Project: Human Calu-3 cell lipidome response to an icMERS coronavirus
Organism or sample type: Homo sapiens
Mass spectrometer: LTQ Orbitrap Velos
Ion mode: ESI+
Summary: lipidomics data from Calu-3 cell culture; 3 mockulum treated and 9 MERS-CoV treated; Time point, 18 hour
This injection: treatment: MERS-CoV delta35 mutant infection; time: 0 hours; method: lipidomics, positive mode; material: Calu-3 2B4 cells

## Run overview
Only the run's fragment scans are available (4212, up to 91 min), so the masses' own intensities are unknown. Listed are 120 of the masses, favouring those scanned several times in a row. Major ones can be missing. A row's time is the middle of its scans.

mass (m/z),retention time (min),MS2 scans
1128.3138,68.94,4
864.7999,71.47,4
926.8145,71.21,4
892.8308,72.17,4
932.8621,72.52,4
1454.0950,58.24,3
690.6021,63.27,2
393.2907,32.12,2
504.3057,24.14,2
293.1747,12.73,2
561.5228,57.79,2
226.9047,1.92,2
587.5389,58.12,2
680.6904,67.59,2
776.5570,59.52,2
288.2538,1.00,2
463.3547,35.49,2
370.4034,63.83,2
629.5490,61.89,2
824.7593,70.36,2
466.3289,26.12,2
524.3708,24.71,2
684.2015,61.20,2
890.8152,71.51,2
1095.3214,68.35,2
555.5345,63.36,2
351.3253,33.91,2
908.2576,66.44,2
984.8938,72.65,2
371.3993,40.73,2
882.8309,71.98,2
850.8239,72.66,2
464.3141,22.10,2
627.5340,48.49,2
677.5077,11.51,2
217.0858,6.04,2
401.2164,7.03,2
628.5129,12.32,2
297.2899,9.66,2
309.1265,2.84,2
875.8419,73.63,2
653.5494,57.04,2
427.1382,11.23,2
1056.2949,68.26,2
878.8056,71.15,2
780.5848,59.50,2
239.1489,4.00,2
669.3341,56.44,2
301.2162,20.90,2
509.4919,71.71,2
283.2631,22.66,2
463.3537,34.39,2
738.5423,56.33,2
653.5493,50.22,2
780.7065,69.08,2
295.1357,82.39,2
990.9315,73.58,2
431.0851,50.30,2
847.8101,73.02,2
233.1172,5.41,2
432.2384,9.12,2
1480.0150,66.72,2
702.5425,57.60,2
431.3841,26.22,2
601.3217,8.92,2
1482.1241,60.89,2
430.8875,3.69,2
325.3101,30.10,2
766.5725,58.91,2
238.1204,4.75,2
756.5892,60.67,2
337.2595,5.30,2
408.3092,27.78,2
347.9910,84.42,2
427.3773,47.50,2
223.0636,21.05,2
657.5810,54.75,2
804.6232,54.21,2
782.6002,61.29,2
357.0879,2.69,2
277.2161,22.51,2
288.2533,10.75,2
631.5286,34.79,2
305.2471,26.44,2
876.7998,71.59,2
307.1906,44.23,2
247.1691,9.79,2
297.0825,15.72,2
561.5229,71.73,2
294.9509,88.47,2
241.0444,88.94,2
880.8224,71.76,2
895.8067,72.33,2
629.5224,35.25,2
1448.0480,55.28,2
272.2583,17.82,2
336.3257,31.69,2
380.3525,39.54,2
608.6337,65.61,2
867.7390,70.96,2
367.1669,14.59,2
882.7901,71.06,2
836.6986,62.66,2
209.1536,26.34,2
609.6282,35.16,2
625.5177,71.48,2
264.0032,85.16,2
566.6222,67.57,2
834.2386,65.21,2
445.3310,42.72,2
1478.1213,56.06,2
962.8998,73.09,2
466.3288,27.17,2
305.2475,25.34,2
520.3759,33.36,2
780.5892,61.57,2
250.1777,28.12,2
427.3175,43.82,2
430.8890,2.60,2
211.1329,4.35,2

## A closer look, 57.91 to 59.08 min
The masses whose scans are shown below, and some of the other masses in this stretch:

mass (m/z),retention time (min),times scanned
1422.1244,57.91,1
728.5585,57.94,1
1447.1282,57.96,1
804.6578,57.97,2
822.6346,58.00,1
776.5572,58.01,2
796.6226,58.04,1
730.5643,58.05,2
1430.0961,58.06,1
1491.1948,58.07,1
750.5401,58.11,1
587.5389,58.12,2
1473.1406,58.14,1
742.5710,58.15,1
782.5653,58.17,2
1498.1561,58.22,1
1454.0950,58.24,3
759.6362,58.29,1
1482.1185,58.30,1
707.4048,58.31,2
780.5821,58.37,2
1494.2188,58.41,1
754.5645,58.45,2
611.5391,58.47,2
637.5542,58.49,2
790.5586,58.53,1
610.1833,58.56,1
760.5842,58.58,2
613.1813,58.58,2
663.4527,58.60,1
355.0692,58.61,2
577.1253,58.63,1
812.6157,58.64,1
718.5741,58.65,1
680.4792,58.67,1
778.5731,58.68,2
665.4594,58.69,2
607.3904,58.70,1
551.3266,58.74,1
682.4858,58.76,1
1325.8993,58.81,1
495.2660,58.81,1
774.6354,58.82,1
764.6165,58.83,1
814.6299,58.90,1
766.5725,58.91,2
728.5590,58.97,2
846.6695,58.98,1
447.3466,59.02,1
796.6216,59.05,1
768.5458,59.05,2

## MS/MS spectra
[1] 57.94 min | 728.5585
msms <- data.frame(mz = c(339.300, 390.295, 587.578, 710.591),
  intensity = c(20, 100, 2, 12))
Tentative composition C41H79NO7P+. A better scan would help confirm this.

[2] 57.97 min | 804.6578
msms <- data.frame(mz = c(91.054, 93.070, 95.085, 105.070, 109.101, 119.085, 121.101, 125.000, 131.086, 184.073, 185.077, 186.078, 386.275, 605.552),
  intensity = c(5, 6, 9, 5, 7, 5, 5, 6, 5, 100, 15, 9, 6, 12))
By mass alone: 121.101 C9H13+, 119.085 C9H11+, 109.101 C8H13+, 95.085 C7H11+, 93.070 C7H9+, 91.054 C7H7+.

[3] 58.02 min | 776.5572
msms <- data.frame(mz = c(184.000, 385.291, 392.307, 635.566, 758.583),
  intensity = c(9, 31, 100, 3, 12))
Tentative composition C45H79NO7P+. Likely class: Glycerophospholipids. A better scan would help confirm this.
Annotated peaks:
- 184.000 C3H7NO6P+

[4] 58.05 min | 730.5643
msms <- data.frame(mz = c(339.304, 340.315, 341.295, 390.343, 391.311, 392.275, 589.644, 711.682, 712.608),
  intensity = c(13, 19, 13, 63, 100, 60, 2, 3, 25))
Tentative composition C41H79NO7P+. The selected precursor is its M+2 isotope peak.

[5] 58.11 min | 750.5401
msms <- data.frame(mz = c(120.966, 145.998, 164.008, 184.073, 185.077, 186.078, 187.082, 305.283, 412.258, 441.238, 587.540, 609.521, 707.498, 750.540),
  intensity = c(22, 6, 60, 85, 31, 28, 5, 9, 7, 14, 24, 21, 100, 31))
Tentative composition C41H78NNaO7P+. Likely class: Glycerophospholipids. A better scan would help confirm this.
Annotated peaks:
- 145.998 C2H6NNaO3P+
- 164.008 C2H8NNaO4P+
- 305.283 C21H37O+
- 412.258 C20H40NNaO4P+
- 441.238 C21H39NaO6P+
- 587.540 C39H71O3+
- 707.498 C39H73NaO7P+
- 750.540 C41H78NNaO7P+ precursor

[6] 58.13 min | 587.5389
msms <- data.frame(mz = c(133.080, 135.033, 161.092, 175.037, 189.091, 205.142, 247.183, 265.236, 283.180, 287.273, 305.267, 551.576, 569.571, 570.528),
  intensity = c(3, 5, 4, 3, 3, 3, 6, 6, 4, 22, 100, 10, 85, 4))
Tentative composition C39H71O3+. A better scan would help confirm this. Much of the strong signal is not assigned to this ion.

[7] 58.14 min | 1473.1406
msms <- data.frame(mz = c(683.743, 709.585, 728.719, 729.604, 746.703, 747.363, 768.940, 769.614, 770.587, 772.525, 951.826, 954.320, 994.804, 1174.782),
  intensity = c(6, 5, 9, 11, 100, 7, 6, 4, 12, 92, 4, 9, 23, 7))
Tentative composition C82H160N3O14P2+. Another ion of the same compound would help confirm this. Much of the strong signal is not assigned to this ion.

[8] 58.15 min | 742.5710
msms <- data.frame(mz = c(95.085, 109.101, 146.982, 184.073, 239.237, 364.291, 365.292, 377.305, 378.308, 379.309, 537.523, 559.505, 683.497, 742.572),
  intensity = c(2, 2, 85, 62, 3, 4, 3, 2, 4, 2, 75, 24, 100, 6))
Tentative composition C40H82NNaO7P+. Likely class: Glycerophospholipids.
Annotated peaks:
- 146.982 C2H5NaO4P+
- 537.523 C35H69O3+
- 683.497 C37H73NaO7P+
- 742.572 C40H82NNaO7P+ precursor

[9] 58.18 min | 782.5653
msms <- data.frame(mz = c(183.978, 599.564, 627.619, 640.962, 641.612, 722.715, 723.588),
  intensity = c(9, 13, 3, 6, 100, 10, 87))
The ion is C42H82NNaO8P+. A better scan would help confirm this.

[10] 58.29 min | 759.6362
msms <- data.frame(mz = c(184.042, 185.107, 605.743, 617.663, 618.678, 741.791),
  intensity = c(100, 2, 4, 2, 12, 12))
Tentative composition C43H88N2O6P+. A better scan would help confirm this.

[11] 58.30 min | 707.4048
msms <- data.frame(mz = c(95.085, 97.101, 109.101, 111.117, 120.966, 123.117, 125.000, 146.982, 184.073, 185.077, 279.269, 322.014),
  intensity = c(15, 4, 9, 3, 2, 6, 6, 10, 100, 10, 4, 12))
By mass alone: 123.117 C9H15+, 109.101 C8H13+, 95.085 C7H11+.

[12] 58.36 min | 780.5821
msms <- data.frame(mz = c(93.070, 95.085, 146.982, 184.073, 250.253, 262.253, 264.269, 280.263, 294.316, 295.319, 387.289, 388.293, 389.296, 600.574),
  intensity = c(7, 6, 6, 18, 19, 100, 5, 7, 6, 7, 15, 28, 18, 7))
Tentative composition C45H81NO7P+. The selected precursor is its M+2 isotope peak.

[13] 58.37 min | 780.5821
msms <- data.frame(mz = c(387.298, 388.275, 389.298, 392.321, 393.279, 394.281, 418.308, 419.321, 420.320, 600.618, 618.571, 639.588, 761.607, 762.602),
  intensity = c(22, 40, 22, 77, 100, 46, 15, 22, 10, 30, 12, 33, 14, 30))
Tentative composition C45H81NO7P+. The selected precursor is its M+2 isotope peak.

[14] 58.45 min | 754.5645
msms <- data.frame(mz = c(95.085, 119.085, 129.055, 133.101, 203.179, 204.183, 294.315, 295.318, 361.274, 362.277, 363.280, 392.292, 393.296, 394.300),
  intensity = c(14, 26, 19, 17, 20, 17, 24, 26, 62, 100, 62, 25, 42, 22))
By mass alone: 133.101 C10H13+, 129.055 C6H9O3+, 119.085 C9H11+, 95.085 C7H11+.

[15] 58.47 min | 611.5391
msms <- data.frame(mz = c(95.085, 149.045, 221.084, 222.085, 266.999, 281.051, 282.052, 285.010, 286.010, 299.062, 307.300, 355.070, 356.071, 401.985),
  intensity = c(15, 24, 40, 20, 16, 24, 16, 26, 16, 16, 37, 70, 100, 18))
By mass alone: 95.085 C7H11+.

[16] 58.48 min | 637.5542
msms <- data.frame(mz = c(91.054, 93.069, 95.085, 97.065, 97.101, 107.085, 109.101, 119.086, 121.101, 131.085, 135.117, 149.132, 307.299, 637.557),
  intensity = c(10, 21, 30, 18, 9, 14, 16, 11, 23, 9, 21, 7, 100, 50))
Tentative composition C43H73O3+.
Annotated peaks:
- 91.054 C7H7+
- 93.069 C7H9+
- 95.085 C7H11+
- 97.065 C6H9O+
- 97.101 C7H13+
- 107.085 C8H11+
- 109.101 C8H13+
- 119.086 C9H11+
- 121.101 C9H13+
- 131.085 C10H11+
- 135.117 C10H15+
- 149.132 C11H17+
- 307.299 C21H39O+
- 637.557 C43H73O3+ precursor

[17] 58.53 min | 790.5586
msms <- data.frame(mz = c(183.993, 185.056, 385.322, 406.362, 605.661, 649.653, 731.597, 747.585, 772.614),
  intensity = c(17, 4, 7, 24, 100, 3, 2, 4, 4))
Tentative composition C42H81NO10P+. A better scan would help confirm this. Much of the strong signal is not assigned to this ion.

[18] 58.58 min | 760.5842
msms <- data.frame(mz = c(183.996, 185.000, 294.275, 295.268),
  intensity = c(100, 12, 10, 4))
The ion is C42H83NO8P+. A better scan would help confirm this.

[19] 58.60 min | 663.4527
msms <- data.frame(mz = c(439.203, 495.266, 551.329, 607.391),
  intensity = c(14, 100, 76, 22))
Likely Tris(2,4-di-tert-butylphenyl)phosphate, CC(C)(C)c1ccc(OP(=O)(Oc2ccc(C(C)(C)C)cc2C(C)(C)C)Oc2ccc(C(C)(C)C)cc2C(C)(C)C)c(C(C)(C)C)c1 or a close isomer (C42H63O4P, [M+H]+). Likely class: Organic phosphoric acids and derivatives.
Candidates for C42H63O4P [M+H]+, with the chance of each:
- 0.40 Tris(2,4-di-tert-butylphenyl)phosphate, CC(C)(C)c1ccc(OP(=O)(Oc2ccc(C(C)(C)C)cc2C(C)(C)C)Oc2ccc(C(C)(C)C)cc2C(C)(C)C)c(C(C)(C)C)c1
- 0.04 tris(3,5-ditert-butylphenyl) phosphate, CC(C)(C)c1cc(OP(=O)(Oc2cc(C(C)(C)C)cc(C(C)(C)C)c2)Oc2cc(C(C)(C)C)cc(C(C)(C)C)c2)cc(C(C)(C)C)c1
- 0.56 something else
Annotated peaks:
- 439.203 C26H32O4P+
- 495.266 C30H40O4P+
- 551.329 C34H48O4P+
- 607.391 C38H56O4P+

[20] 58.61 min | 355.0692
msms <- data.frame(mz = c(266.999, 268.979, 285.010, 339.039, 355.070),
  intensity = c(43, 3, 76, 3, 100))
Reads as siloxane background ion.

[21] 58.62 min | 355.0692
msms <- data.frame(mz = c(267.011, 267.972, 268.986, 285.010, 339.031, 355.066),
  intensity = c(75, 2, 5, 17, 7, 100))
Reads as siloxane background ion. A better scan would help confirm this.

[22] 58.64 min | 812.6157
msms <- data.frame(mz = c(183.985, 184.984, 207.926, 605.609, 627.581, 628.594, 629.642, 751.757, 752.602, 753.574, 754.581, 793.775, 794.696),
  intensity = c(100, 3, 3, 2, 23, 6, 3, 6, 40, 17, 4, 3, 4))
Tentative composition C46H87NO8P+. A better scan would help confirm this. Much of the strong signal is not assigned to this ion.

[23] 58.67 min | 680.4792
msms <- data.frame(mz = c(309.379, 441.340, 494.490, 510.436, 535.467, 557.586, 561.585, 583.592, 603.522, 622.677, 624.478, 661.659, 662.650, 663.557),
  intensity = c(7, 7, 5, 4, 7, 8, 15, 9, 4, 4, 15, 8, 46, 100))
Tentative composition C42H67NO4P+. Another ion of the same compound would help confirm this. Much of the strong signal is not assigned to this ion.

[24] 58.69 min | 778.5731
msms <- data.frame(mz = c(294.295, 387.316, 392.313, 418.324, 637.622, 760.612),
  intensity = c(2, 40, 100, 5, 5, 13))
The ion is C45H81NO7P+. A better scan would help confirm this.

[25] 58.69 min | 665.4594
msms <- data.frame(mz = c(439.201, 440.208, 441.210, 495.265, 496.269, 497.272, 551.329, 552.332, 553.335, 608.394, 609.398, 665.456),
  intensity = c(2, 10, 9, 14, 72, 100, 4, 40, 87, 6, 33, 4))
The ion is C42H64O4P+. The selected precursor is its M+2 isotope peak.

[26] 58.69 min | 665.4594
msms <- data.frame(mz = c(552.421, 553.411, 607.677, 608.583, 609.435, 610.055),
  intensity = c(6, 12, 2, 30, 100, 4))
Tentative composition C42H64O4P+. The selected precursor is its M+2 isotope peak.

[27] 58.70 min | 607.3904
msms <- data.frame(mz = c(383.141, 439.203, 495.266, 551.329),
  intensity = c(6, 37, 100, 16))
C38H56O4P+; most likely C38H55O4P as [M+H]+. No structure assigned. Likely class: Organic phosphoric acids and derivatives.
Candidates for C38H55O4P [M+H]+, with the chance of each:
- 0.16 CC(C)(C)c1ccc(OP(=O)(Oc2ccc(C(C)(C)C)cc2C(C)(C)C)Oc2ccc(C(C)(C)C)cc2C(C)(C)C)cc1 (in silico)
- 0.04 (2-tert-butylphenyl) bis(2,4-ditert-butylphenyl) phosphate, CC(C)(C)c1ccc(OP(=O)(Oc2ccccc2C(C)(C)C)Oc2ccc(C(C)(C)C)cc2C(C)(C)C)c(C(C)(C)C)c1
- 0.80 something else
Annotated peaks:
- 383.141 C22H24O4P+
- 439.203 C26H32O4P+
- 495.266 C30H40O4P+
- 551.329 C34H48O4P+

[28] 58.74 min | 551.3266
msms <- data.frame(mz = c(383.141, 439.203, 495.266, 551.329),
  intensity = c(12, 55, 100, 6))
C34H48O4P+; most likely C34H47O4P as [M+H]+. No structure assigned.
Candidates for C34H47O4P [M+H]+, with the chance of each:
- 0.28 bis(2,4-ditert-butylphenyl) phenyl phosphate, CC(C)(C)c1ccc(OP(=O)(Oc2ccccc2)Oc2ccc(C(C)(C)C)cc2C(C)(C)C)c(C(C)(C)C)c1
- 0.03 CC(C)(C)c1ccc(OP(=O)(Oc2ccc(C(C)(C)C)cc2)Oc2ccc(C(C)(C)C)cc2C(C)(C)C)cc1 (in silico)
- 0.69 something else
Annotated peaks:
- 383.141 C22H24O4P+
- 439.203 C26H32O4P+
- 495.266 C30H40O4P+
- 551.329 C34H48O4P+ precursor

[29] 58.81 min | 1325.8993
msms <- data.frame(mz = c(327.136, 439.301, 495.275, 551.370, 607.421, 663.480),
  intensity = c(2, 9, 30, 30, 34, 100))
Tentative composition C84H127O8P2+. Another ion of the same compound would help confirm this. Much of the strong signal is not assigned to this ion.

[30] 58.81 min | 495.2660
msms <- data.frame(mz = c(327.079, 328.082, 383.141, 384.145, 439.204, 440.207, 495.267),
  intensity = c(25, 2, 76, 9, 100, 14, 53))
[M+H]+ of C30H39O4P; best candidate, uncertain: tris(4-tert-butylphenyl) phosphate, CC(C)(C)c1ccc(OP(=O)(Oc2ccc(C(C)(C)C)cc2)Oc2ccc(C(C)(C)C)cc2)cc1. Likely class: Organic phosphoric acids and derivatives.
Candidates for C30H39O4P [M+H]+, with the chance of each:
- 0.54 tris(4-tert-butylphenyl) phosphate, CC(C)(C)c1ccc(OP(=O)(Oc2ccc(C(C)(C)C)cc2)Oc2ccc(C(C)(C)C)cc2)cc1
- 0.09 Tris(tert-butylphenyl) phosphate, CC(C)(C)c1ccccc1OP(=O)(Oc1ccccc1C(C)(C)C)Oc1ccccc1C(C)(C)C
- 0.06 tris[4-(2-methylpropyl)phenyl] phosphate, CC(C)Cc1ccc(OP(=O)(Oc2ccc(CC(C)C)cc2)Oc2ccc(CC(C)C)cc2)cc1
- 0.31 something else
Annotated peaks:
- 327.079 C18H16O4P+
- 383.141 C22H24O4P+
- 439.204 C26H32O4P+
- 495.267 C30H40O4P+ precursor

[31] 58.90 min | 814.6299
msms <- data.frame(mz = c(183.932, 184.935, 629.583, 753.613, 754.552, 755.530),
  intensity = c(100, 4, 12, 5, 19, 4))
Tentative composition C46H89NO8P+. A better scan would help confirm this. Much of the strong signal is not assigned to this ion.

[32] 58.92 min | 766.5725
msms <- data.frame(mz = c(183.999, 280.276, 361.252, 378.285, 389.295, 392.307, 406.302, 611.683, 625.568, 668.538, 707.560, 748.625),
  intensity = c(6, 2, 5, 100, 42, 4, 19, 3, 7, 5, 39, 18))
Tentative composition C44H81NO7P+.

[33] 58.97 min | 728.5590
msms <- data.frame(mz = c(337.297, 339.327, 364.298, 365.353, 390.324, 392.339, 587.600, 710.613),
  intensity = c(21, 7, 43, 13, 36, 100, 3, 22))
Tentative composition C41H79NO7P+.

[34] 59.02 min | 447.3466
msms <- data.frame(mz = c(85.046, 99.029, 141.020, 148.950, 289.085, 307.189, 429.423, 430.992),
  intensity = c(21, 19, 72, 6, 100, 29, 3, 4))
Tentative composition C28H47O4+. Much of the strong signal is not assigned to this ion.

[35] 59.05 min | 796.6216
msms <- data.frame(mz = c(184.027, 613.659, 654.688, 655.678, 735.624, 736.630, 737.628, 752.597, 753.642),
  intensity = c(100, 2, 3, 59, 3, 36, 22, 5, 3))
Tentative composition C46H87NO7P+. A better scan would help confirm this.

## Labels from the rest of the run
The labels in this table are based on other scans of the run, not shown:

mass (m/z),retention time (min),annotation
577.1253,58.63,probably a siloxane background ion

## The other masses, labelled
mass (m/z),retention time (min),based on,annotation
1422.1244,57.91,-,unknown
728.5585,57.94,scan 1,tentatively C41H79NO7P+
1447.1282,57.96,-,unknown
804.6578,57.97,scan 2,unknown
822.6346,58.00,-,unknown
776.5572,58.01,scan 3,tentatively C45H79NO7P+
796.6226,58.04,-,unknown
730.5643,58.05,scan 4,perhaps an isotope peak of C41H79NO7P+
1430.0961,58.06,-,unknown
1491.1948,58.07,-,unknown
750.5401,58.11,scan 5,tentatively C41H78NNaO7P+
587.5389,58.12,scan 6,tentatively C39H71O3+ (the spectrum may be mixed)
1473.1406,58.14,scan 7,tentatively C82H160N3O14P2+ (the spectrum may be mixed)
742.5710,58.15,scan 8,tentatively C40H82NNaO7P+
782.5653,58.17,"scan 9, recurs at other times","probably C42H82NNaO8P+ (perhaps background, or a peak's tail)"
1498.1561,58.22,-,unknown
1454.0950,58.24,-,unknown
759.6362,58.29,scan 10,tentatively C43H88N2O6P+
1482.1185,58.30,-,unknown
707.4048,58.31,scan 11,unknown
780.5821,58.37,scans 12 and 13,perhaps an isotope peak of C45H81NO7P+
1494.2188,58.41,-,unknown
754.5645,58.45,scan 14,unknown
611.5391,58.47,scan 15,unknown
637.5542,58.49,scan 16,tentatively C43H73O3+
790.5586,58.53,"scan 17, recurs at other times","tentatively C42H81NO10P+ (the spectrum may be mixed) (perhaps background, or a peak's tail)"
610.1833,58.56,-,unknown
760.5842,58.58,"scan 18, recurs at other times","probably C42H83NO8P+ (perhaps background, or a peak's tail)"
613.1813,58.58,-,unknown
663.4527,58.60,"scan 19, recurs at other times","likely Tris(2,4-di-tert-butylphenyl)phosphate or an isomer, C42H63O4P [M+H]+, usually a lab contaminant (perhaps background, or a peak's tail)"
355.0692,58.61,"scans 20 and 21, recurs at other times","probably a siloxane background ion (perhaps background, or a peak's tail)"
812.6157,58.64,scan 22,tentatively C46H87NO8P+ (the spectrum may be mixed)
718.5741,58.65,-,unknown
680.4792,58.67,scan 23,tentatively C42H67NO4P+ (the spectrum may be mixed)
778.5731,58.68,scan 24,probably C45H81NO7P+
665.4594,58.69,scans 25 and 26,perhaps an isotope peak of C42H64O4P+
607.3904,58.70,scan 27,probably C38H55O4P [M+H]+
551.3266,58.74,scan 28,probably C34H47O4P [M+H]+
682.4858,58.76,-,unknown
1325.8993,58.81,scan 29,tentatively C84H127O8P2+ (the spectrum may be mixed)
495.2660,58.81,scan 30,"tentatively tris(4-tert-butylphenyl) phosphate, C30H39O4P [M+H]+, usually a lab contaminant"
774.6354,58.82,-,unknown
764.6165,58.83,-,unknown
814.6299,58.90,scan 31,tentatively C46H89NO8P+ (the spectrum may be mixed)
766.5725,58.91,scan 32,tentatively C44H81NO7P+
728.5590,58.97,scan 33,tentatively C41H79NO7P+
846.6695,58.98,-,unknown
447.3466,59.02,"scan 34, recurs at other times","tentatively C28H47O4+ (the spectrum may be mixed) (perhaps background, or a peak's tail)"
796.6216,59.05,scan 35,tentatively C46H87NO7P+
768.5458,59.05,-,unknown